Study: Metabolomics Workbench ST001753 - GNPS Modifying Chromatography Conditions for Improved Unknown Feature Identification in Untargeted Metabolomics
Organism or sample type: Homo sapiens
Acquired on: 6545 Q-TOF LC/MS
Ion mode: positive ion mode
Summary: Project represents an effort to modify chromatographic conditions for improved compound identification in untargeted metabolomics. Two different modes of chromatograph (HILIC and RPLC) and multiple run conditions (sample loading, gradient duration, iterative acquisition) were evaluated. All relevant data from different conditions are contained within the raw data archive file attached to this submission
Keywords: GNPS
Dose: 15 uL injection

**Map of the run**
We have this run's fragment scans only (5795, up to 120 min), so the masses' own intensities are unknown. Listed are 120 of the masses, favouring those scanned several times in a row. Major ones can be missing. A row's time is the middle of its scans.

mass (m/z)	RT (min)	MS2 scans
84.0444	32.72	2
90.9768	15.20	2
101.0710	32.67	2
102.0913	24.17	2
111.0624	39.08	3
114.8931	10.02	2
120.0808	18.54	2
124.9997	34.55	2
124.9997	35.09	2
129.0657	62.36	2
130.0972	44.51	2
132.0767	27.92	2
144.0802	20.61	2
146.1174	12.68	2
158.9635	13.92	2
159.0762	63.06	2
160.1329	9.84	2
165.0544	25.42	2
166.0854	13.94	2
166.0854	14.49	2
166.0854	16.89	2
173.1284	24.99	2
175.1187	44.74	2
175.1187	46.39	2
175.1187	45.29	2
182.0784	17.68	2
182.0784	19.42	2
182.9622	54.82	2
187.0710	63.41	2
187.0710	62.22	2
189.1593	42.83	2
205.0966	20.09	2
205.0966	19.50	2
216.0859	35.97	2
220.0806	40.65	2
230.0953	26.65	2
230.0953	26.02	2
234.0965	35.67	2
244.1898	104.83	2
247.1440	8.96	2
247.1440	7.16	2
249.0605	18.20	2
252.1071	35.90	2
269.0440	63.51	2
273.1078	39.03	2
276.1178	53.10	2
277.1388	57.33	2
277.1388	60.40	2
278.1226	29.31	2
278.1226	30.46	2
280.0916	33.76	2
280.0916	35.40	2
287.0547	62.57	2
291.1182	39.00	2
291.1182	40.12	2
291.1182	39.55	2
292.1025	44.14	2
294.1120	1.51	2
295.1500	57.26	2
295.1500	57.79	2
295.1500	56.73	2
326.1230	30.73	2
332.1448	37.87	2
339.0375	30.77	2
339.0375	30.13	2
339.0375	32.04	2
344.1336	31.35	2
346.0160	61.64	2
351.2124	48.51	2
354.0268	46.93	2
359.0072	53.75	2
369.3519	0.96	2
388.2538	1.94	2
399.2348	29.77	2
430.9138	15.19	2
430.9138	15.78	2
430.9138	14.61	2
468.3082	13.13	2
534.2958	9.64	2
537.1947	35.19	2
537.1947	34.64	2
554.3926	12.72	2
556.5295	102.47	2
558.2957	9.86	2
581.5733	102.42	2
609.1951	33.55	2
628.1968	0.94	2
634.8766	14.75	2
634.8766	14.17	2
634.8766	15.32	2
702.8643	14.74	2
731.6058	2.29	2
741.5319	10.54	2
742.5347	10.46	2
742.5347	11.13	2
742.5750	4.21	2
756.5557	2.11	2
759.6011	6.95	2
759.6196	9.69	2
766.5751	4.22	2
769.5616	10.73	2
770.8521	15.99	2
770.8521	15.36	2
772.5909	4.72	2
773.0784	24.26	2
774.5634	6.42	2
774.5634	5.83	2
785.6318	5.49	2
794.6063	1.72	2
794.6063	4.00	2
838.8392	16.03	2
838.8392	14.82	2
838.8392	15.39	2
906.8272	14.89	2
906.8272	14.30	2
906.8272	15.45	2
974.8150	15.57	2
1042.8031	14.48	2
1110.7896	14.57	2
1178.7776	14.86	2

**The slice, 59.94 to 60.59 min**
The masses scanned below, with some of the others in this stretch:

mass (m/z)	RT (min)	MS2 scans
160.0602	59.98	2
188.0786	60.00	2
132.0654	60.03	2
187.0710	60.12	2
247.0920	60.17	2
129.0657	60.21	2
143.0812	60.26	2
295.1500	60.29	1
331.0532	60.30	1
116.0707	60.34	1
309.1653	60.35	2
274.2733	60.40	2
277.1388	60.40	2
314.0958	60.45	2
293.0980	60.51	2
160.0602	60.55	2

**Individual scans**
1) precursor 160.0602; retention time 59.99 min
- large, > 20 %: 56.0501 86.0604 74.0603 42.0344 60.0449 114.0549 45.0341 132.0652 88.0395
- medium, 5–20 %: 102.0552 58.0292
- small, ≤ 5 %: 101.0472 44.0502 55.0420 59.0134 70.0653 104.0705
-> Composition C6H10NO4+; not identified further. Class: Carboxylic acids and derivatives.
Peak assignments: m/z 42.0344 C2H4N+ (C4H6O4 lost); m/z 45.0341 C2H5O+ (C4H5NO3 lost); m/z 56.0501 C3H6N+ (C3H4O4 lost); m/z 58.0292 C2H4NO+ (C4H6O3 lost); m/z 60.0449 C2H6NO+ (C4H4O3 lost); m/z 74.0603 C3H8NO+ (C3H2O3 lost); m/z 86.0604 C4H8NO+ (C2H2O3 lost); m/z 88.0395 C3H6NO2+ (C3H4O2 lost); m/z 102.0552 C4H8NO2+ (C2H2O2 lost); m/z 114.0549 C5H8NO2+ (CH2O2 lost); m/z 132.0652 C5H10NO3+ (CO lost)

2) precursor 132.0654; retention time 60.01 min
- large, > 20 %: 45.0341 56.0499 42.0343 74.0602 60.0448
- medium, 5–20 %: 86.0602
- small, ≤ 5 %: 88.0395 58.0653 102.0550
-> Composition C5H10NO3+; not identified further.
Peak assignments: m/z 42.0343 C2H4N+ (C3H6O3 lost); m/z 45.0341 C2H5O+ (C3H5NO2 lost); m/z 56.0499 C3H6N+ (C2H4O3 lost); m/z 60.0448 C2H6NO+ (C3H4O2 lost); m/z 74.0602 C3H8NO+ (C2H2O2 lost); m/z 86.0602 C4H8NO+ (CH2O2 lost)

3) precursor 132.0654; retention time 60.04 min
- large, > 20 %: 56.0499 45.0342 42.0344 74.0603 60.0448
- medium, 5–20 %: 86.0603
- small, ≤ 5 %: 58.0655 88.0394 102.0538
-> Composition C5H10NO3+; not identified further.
Peak assignments: m/z 42.0344 C2H4N+ (C3H6O3 lost); m/z 45.0342 C2H5O+ (C3H5NO2 lost); m/z 56.0499 C3H6N+ (C2H4O3 lost); m/z 58.0655 C3H8N+ (C2H2O3 lost); m/z 60.0448 C2H6NO+ (C3H4O2 lost); m/z 74.0603 C3H8NO+ (C2H2O2 lost); m/z 86.0603 C4H8NO+ (CH2O2 lost)

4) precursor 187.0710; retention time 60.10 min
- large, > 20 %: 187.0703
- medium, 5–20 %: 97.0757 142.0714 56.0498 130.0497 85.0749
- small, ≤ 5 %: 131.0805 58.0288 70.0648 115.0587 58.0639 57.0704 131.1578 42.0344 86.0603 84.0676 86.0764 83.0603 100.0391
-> Composition C7H11N2O4+; not identified further. Class: Carboxylic acids and derivatives.
Peak assignments: m/z 42.0344 C2H4N+ (C5H7NO4 lost); m/z 56.0498 C3H6N+ (C4H5NO4 lost); m/z 57.0704 C4H9+ (C3H2N2O4 lost); m/z 58.0288 C2H4NO+ (C5H7NO3 lost); m/z 70.0648 C4H8N+ (C3H3NO4 lost); m/z 83.0603 C4H7N2+ (C3H4O4 lost); m/z 85.0749 C4H9N2+ (C3H2O4 lost); m/z 86.0603 C4H8NO+ (C3H3NO3 lost); m/z 97.0757 C5H9N2+ (C2H2O4 lost); m/z 100.0391 C4H6NO2+ (C3H5NO2 lost); m/z 130.0497 C5H8NO3+ (C2H3NO lost); m/z 131.0805 C5H11N2O2+ (C2O2 lost); m/z 187.0703 C7H11N2O4+ (precursor)

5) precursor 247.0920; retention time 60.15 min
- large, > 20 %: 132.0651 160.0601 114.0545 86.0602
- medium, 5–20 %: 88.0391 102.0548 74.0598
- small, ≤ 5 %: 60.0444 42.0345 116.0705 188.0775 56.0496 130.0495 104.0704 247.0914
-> Composition C9H15N2O6+; not identified further. Class: Carboxylic acids and derivatives.
Possible structures (probability): O=C(O)CN(CO)CCN(CC(=O)O)CC(=O)O as [M+H-H2O]+ 0.17; C=[N+](CCN(CC(=O)O)CC(=O)O)CC(=O)O as [M]+ 0.06; none of these 0.77
Peak assignments: m/z 42.0345 C2H4N+; m/z 60.0444 C2H6NO+ (C7H9NO5 lost); m/z 74.0598 C3H8NO+ (C6H7NO5 lost); m/z 86.0602 C4H8NO+ (C5H7NO5 lost); m/z 88.0391 C3H6NO2+ (C6H9NO4 lost); m/z 102.0548 C4H8NO2+ (C5H7NO4 lost); m/z 114.0545 C5H8NO2+ (C4H7NO4 lost); m/z 116.0705 C5H10NO2+ (C4H5NO4 lost); m/z 132.0651 C5H10NO3+ (C4H5NO3 lost); m/z 160.0601 C6H10NO4+ (C3H5NO2 lost); m/z 247.0914 C9H15N2O6+ (precursor)

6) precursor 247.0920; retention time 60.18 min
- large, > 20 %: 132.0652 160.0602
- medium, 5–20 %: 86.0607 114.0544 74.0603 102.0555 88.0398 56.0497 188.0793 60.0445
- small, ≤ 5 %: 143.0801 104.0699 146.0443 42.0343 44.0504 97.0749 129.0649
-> Composition C9H15N2O6+; not identified further. Class: Carboxylic acids and derivatives.
Possible structures (probability): O=C(O)CN(CO)CCN(CC(=O)O)CC(=O)O as [M+H-H2O]+ 0.17; C=[N+](CCN(CC(=O)O)CC(=O)O)CC(=O)O as [M]+ 0.06; none of these 0.77
Peak assignments: m/z 56.0497 C3H6N+ (C6H9NO6 lost); m/z 60.0445 C2H6NO+ (C7H9NO5 lost); m/z 74.0603 C3H8NO+ (C6H7NO5 lost); m/z 86.0607 C4H8NO+ (C5H7NO5 lost); m/z 88.0398 C3H6NO2+ (C6H9NO4 lost); m/z 102.0555 C4H8NO2+ (C5H7NO4 lost); m/z 114.0544 C5H8NO2+ (C4H7NO4 lost); m/z 132.0652 C5H10NO3+ (C4H5NO3 lost); m/z 160.0602 C6H10NO4+ (C3H5NO2 lost)

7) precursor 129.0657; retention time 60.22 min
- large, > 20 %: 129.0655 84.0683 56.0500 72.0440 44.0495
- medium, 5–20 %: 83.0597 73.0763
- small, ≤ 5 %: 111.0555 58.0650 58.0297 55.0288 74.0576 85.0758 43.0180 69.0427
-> C5H9N2O2+; most likely C5H8N2O2 as [M+H]+. No structure assigned. Class: Carboxylic acids and derivatives.
Possible structures for C5H8N2O2 [M+H]+ (probability): 2-(4,5-dihydroimidazol-1-yl)acetic acid, O=C(O)CN1C=NCC1 (in silico) 0.13; 1,2,3,6-tetrahydropyrazine-5-carboxylic acid, O=C(O)C1=NCCNC1 0.05; 3-methyl-4,5-dihydroimidazole-4-carboxylic acid, CN1C=NCC1C(=O)O 0.04; 1-methyl-4,5-dihydroimidazole-4-carboxylic acid, CN1C=NC(C(=O)O)C1 0.04; none of these 0.74
Peak assignments: m/z 44.0495 C2H6N+ (C3H3NO2 lost); m/z 56.0500 C3H6N+ (C2H3NO2 lost); m/z 58.0297 C2H4NO+ (C3H5NO lost); m/z 58.0650 C3H8N+ (C2HNO2 lost); m/z 72.0440 C3H6NO+ (C2H3NO lost); m/z 73.0763 C3H9N2+ (C2O2 lost); m/z 83.0597 C4H7N2+ (CH2O2 lost); m/z 111.0555 C5H7N2O+ (H2O lost); m/z 129.0655 C5H9N2O2+ (precursor)

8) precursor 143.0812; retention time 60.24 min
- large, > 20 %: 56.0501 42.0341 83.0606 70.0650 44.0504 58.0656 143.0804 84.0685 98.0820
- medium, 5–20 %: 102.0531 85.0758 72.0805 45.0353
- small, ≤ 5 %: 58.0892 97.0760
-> C6H11N2O2+; most likely C6H10N2O2 as [M+H]+. No structure assigned.
Peak assignments: m/z 42.0341 C2H4N+ (C4H7NO2 lost); m/z 44.0504 C2H6N+ (C4H5NO2 lost); m/z 56.0501 C3H6N+ (C3H5NO2 lost); m/z 58.0656 C3H8N+ (C3H3NO2 lost); m/z 70.0650 C4H8N+ (C2H3NO2 lost); m/z 72.0805 C4H10N+ (C2HNO2 lost); m/z 83.0606 C4H7N2+ (C2H4O2 lost); m/z 85.0758 C4H9N2+ (C2H2O2 lost); m/z 143.0804 C6H11N2O2+ (precursor)

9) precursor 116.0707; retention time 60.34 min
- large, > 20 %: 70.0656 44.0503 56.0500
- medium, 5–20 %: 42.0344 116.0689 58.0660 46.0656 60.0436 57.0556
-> Composition C5H10NO2+; not identified further. Possibly formed in the source.
Peak assignments: m/z 42.0344 C2H4N+ (C3H6O2 lost); m/z 44.0503 C2H6N+ (C3H4O2 lost); m/z 46.0656 C2H8N+ (C3H2O2 lost); m/z 56.0500 C3H6N+ (C2H4O2 lost); m/z 58.0660 C3H8N+ (C2H2O2 lost); m/z 60.0436 C2H6NO+ (C3H4O lost); m/z 70.0656 C4H8N+ (CH2O2 lost)

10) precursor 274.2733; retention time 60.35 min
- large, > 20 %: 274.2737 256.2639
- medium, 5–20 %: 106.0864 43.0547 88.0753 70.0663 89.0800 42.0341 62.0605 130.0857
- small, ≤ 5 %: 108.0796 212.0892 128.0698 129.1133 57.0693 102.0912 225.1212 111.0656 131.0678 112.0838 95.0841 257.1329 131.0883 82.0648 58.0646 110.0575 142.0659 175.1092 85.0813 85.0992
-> Composition C16H36NO2+; not identified further.
Peak assignments: m/z 43.0547 C3H7+; m/z 57.0693 C4H9+; m/z 256.2639 C16H34NO+ (H2O lost); m/z 274.2737 C16H36NO2+ (precursor)

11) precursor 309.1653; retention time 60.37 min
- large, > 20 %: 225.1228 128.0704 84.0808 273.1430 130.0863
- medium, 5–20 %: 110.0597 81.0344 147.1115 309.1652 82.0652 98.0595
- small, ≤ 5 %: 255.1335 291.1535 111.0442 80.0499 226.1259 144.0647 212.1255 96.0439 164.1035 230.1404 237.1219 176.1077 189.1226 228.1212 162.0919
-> [M+H]+ of fructosyl-lysine (C12H24N2O7); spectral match. NC(CCCCNCC(=O)C(O)C(O)C(O)CO)C(=O)O. Belongs to Organic acids and derivatives > Carboxylic acids and derivatives.
Peak assignments: m/z 80.0499 C5H6N+; m/z 81.0344 C5H5O+; m/z 82.0652 C5H8N+; m/z 84.0808 C5H10N+; m/z 96.0439 C5H6NO+; m/z 98.0595 C5H8NO+; m/z 110.0597 C6H8NO+; m/z 111.0442 C6H7O2+; m/z 128.0704 C6H10NO2+ (C6H15NO5 lost); m/z 130.0863 C6H12NO2+ (piece *CCCCC(N)C(=O)O); m/z 144.0647 C6H10NO3+ (C6H15NO4 lost); m/z 176.1077 C11H14NO+; m/z 225.1228 C11H17N2O3+; m/z 237.1219 C12H17N2O3+; m/z 255.1335 C12H19N2O4+ (3 H2O lost); m/z 273.1430 C12H21N2O5+ (2 H2O lost); m/z 291.1535 C12H23N2O6+ (H2O lost); m/z 309.1652 C12H25N2O7+ (precursor)

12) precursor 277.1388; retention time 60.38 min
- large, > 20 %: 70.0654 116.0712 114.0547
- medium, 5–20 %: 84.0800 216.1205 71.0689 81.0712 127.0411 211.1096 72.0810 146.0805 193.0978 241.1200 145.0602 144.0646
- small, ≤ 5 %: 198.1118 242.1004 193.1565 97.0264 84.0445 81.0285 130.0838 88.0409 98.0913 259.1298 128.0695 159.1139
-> Composition C11H21N2O6+; not identified further. Class: Carboxylic acids and derivatives.
Possible structures for C11H22N2O7 [M+H-H2O]+ (probability): NC(CCCNCC(=O)C(O)C(O)C(O)CO)C(=O)O (in silico) 0.13; NC(CCCNCC1(O)OCC(O)C(O)C1O)C(=O)O 0.09; NC(CCCNCC1(O)OC(CO)C(O)C1O)C(=O)O (in silico) 0.04; NCCCC(NCC(=O)C(O)C(O)C(O)CO)C(=O)O 0.04; none of these 0.70
Peak assignments: m/z 70.0654 C4H8N+; m/z 72.0810 C4H10N+; m/z 84.0800 C5H10N+ (C6H11NO6 lost); m/z 114.0547 C5H8NO2+ (C6H13NO4 lost); m/z 116.0712 C5H10NO2+ (C6H11NO4 lost); m/z 144.0646 C6H10NO3+ (C5H11NO3 lost); m/z 145.0602 C5H9N2O3+ (C6H12O3 lost); m/z 146.0805 C6H12NO3+ (C5H9NO3 lost); m/z 193.0978 C10H13N2O2+; m/z 198.1118 C10H16NO3+ (CH5NO3 lost)

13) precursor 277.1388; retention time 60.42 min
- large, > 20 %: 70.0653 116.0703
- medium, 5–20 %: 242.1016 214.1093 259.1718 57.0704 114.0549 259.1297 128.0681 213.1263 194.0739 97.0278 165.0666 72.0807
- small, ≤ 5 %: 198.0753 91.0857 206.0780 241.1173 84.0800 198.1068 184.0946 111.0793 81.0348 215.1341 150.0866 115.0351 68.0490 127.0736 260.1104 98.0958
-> Composition C11H21N2O6+; not identified further. Class: Carboxylic acids and derivatives.
Possible structures for C11H22N2O7 [M+H-H2O]+ (probability): NC(CCCNCC(=O)C(O)C(O)C(O)CO)C(=O)O (in silico) 0.13; NC(CCCNCC1(O)OCC(O)C(O)C1O)C(=O)O 0.09; NC(CCCNCC1(O)OC(CO)C(O)C1O)C(=O)O (in silico) 0.04; NCCCC(NCC(=O)C(O)C(O)C(O)CO)C(=O)O 0.04; none of these 0.70
Peak assignments: m/z 57.0704 C4H9+; m/z 70.0653 C4H8N+; m/z 72.0807 C4H10N+; m/z 84.0800 C5H10N+ (C6H11NO6 lost); m/z 91.0857 C3H11N2O+ (C8H10O5 lost); m/z 97.0278 C5H5O2+ (C6H16N2O4 lost); m/z 114.0549 C5H8NO2+ (C6H13NO4 lost); m/z 116.0703 C5H10NO2+ (C6H11NO4 lost); m/z 165.0666 C8H9N2O2+; m/z 198.0753 C9H12NO4+; m/z 241.1173 C11H17N2O4+ (2 H2O lost); m/z 242.1016 C11H16NO5+ (H2O + NH3 lost); m/z 259.1297 C11H19N2O5+ (H2O lost)

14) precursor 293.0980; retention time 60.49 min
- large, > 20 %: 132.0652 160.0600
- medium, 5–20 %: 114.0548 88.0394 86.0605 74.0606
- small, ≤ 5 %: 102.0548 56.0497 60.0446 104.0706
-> EDTA, C10H16N2O8, [M+H]+, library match (level 2). SMILES N(CCN(CC(=O)O)CC(=O)O)(CC(=O)O)CC(=O)O. Class: Carboxylic acids and derivatives.
Peak assignments: m/z 56.0497 C3H6N+; m/z 60.0446 C2H6NO+; m/z 74.0606 C3H8NO+; m/z 86.0605 C4H8NO+; m/z 88.0394 C3H6NO2+; m/z 102.0548 C4H8NO2+ (C6H9NO6 lost); m/z 104.0706 C4H10NO2+ (C6H7NO6 lost); m/z 114.0548 C5H8NO2+ (C5H9NO6 lost); m/z 132.0652 C5H10NO3+ (C5H7NO5 lost); m/z 160.0600 C6H10NO4+ (piece *CCN(CC(=O)O)CC(=O)O)

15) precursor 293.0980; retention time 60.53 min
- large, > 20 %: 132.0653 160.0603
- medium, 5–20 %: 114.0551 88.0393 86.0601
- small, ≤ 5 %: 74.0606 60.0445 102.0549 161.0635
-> Neutral formula C10H16N2O8 ([M+H]+); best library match EDTA, SMILES O=C(O)CN(CCN(CC(=O)O)CC(=O)O)CC(=O)O. Compound class: Carboxylic acids and derivatives.
Peak assignments: m/z 60.0445 C2H6NO+; m/z 74.0606 C3H8NO+; m/z 86.0601 C4H8NO+; m/z 88.0393 C3H6NO2+; m/z 102.0549 C4H8NO2+ (C6H9NO6 lost); m/z 114.0551 C5H8NO2+ (C5H9NO6 lost); m/z 132.0653 C5H10NO3+ (C5H7NO5 lost); m/z 160.0603 C6H10NO4+ (piece *CCN(CC(=O)O)CC(=O)O)

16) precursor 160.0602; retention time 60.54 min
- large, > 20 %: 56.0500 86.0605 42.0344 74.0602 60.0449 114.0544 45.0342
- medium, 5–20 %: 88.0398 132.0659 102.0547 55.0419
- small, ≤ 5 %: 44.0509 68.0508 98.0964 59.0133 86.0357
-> Composition C6H10NO4+; not identified further. Class: Carboxylic acids and derivatives.
Peak assignments: m/z 42.0344 C2H4N+ (C4H6O4 lost); m/z 45.0342 C2H5O+ (C4H5NO3 lost); m/z 56.0500 C3H6N+ (C3H4O4 lost); m/z 60.0449 C2H6NO+ (C4H4O3 lost); m/z 74.0602 C3H8NO+ (C3H2O3 lost); m/z 86.0605 C4H8NO+ (C2H2O3 lost); m/z 88.0398 C3H6NO2+ (C3H4O2 lost); m/z 102.0547 C4H8NO2+ (C2H2O2 lost); m/z 114.0544 C5H8NO2+ (CH2O2 lost); m/z 132.0659 C5H10NO3+ (CO lost)

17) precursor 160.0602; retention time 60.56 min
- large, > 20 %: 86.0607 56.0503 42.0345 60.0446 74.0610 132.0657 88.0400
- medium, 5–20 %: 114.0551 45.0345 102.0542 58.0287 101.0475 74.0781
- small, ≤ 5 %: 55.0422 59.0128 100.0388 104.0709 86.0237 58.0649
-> Composition C6H10NO4+; not identified further. Class: Carboxylic acids and derivatives. Possibly formed in the source.
Peak assignments: m/z 42.0345 C2H4N+ (C4H6O4 lost); m/z 45.0345 C2H5O+ (C4H5NO3 lost); m/z 56.0503 C3H6N+ (C3H4O4 lost); m/z 58.0287 C2H4NO+ (C4H6O3 lost); m/z 59.0128 C2H3O2+ (C4H7NO2 lost); m/z 60.0446 C2H6NO+ (C4H4O3 lost); m/z 74.0610 C3H8NO+ (C3H2O3 lost); m/z 86.0607 C4H8NO+ (C2H2O3 lost); m/z 88.0400 C3H6NO2+ (C3H4O2 lost); m/z 100.0388 C4H6NO2+ (C2H4O2 lost); m/z 102.0542 C4H8NO2+ (C2H2O2 lost); m/z 114.0551 C5H8NO2+ (CH2O2 lost); m/z 132.0657 C5H10NO3+ (CO lost)

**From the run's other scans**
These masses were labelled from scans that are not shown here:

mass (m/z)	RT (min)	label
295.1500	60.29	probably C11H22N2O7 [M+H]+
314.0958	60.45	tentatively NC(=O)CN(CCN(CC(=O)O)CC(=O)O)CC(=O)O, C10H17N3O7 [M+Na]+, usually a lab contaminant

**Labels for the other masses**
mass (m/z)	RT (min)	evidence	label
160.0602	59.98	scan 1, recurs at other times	C6H10NO4+ (perhaps background, or a peak's tail)
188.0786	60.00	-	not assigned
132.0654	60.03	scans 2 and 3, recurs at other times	C5H10NO3+ (perhaps background, or a peak's tail)
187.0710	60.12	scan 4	C7H11N2O4+
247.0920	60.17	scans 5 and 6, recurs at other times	C9H15N2O6+ (perhaps background, or a peak's tail)
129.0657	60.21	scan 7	probably C5H8N2O2 [M+H]+
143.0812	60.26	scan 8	probably C6H10N2O2 [M+H]+
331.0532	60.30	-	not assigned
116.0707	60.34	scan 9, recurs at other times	C5H10NO2+ (perhaps background, or a peak's tail)
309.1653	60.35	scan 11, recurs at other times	putatively fructosyl-lysine, C12H24N2O7 [M+H]+ (perhaps background, or a peak's tail)
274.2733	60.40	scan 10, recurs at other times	C16H36NO2+ (perhaps background, or a peak's tail)
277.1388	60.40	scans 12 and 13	C11H21N2O6+
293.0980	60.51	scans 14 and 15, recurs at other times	putatively EDTA, C10H16N2O8 [M+H]+, usually a lab contaminant (perhaps background, or a peak's tail)
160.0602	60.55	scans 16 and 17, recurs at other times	C6H10NO4+ (perhaps background, or a peak's tail)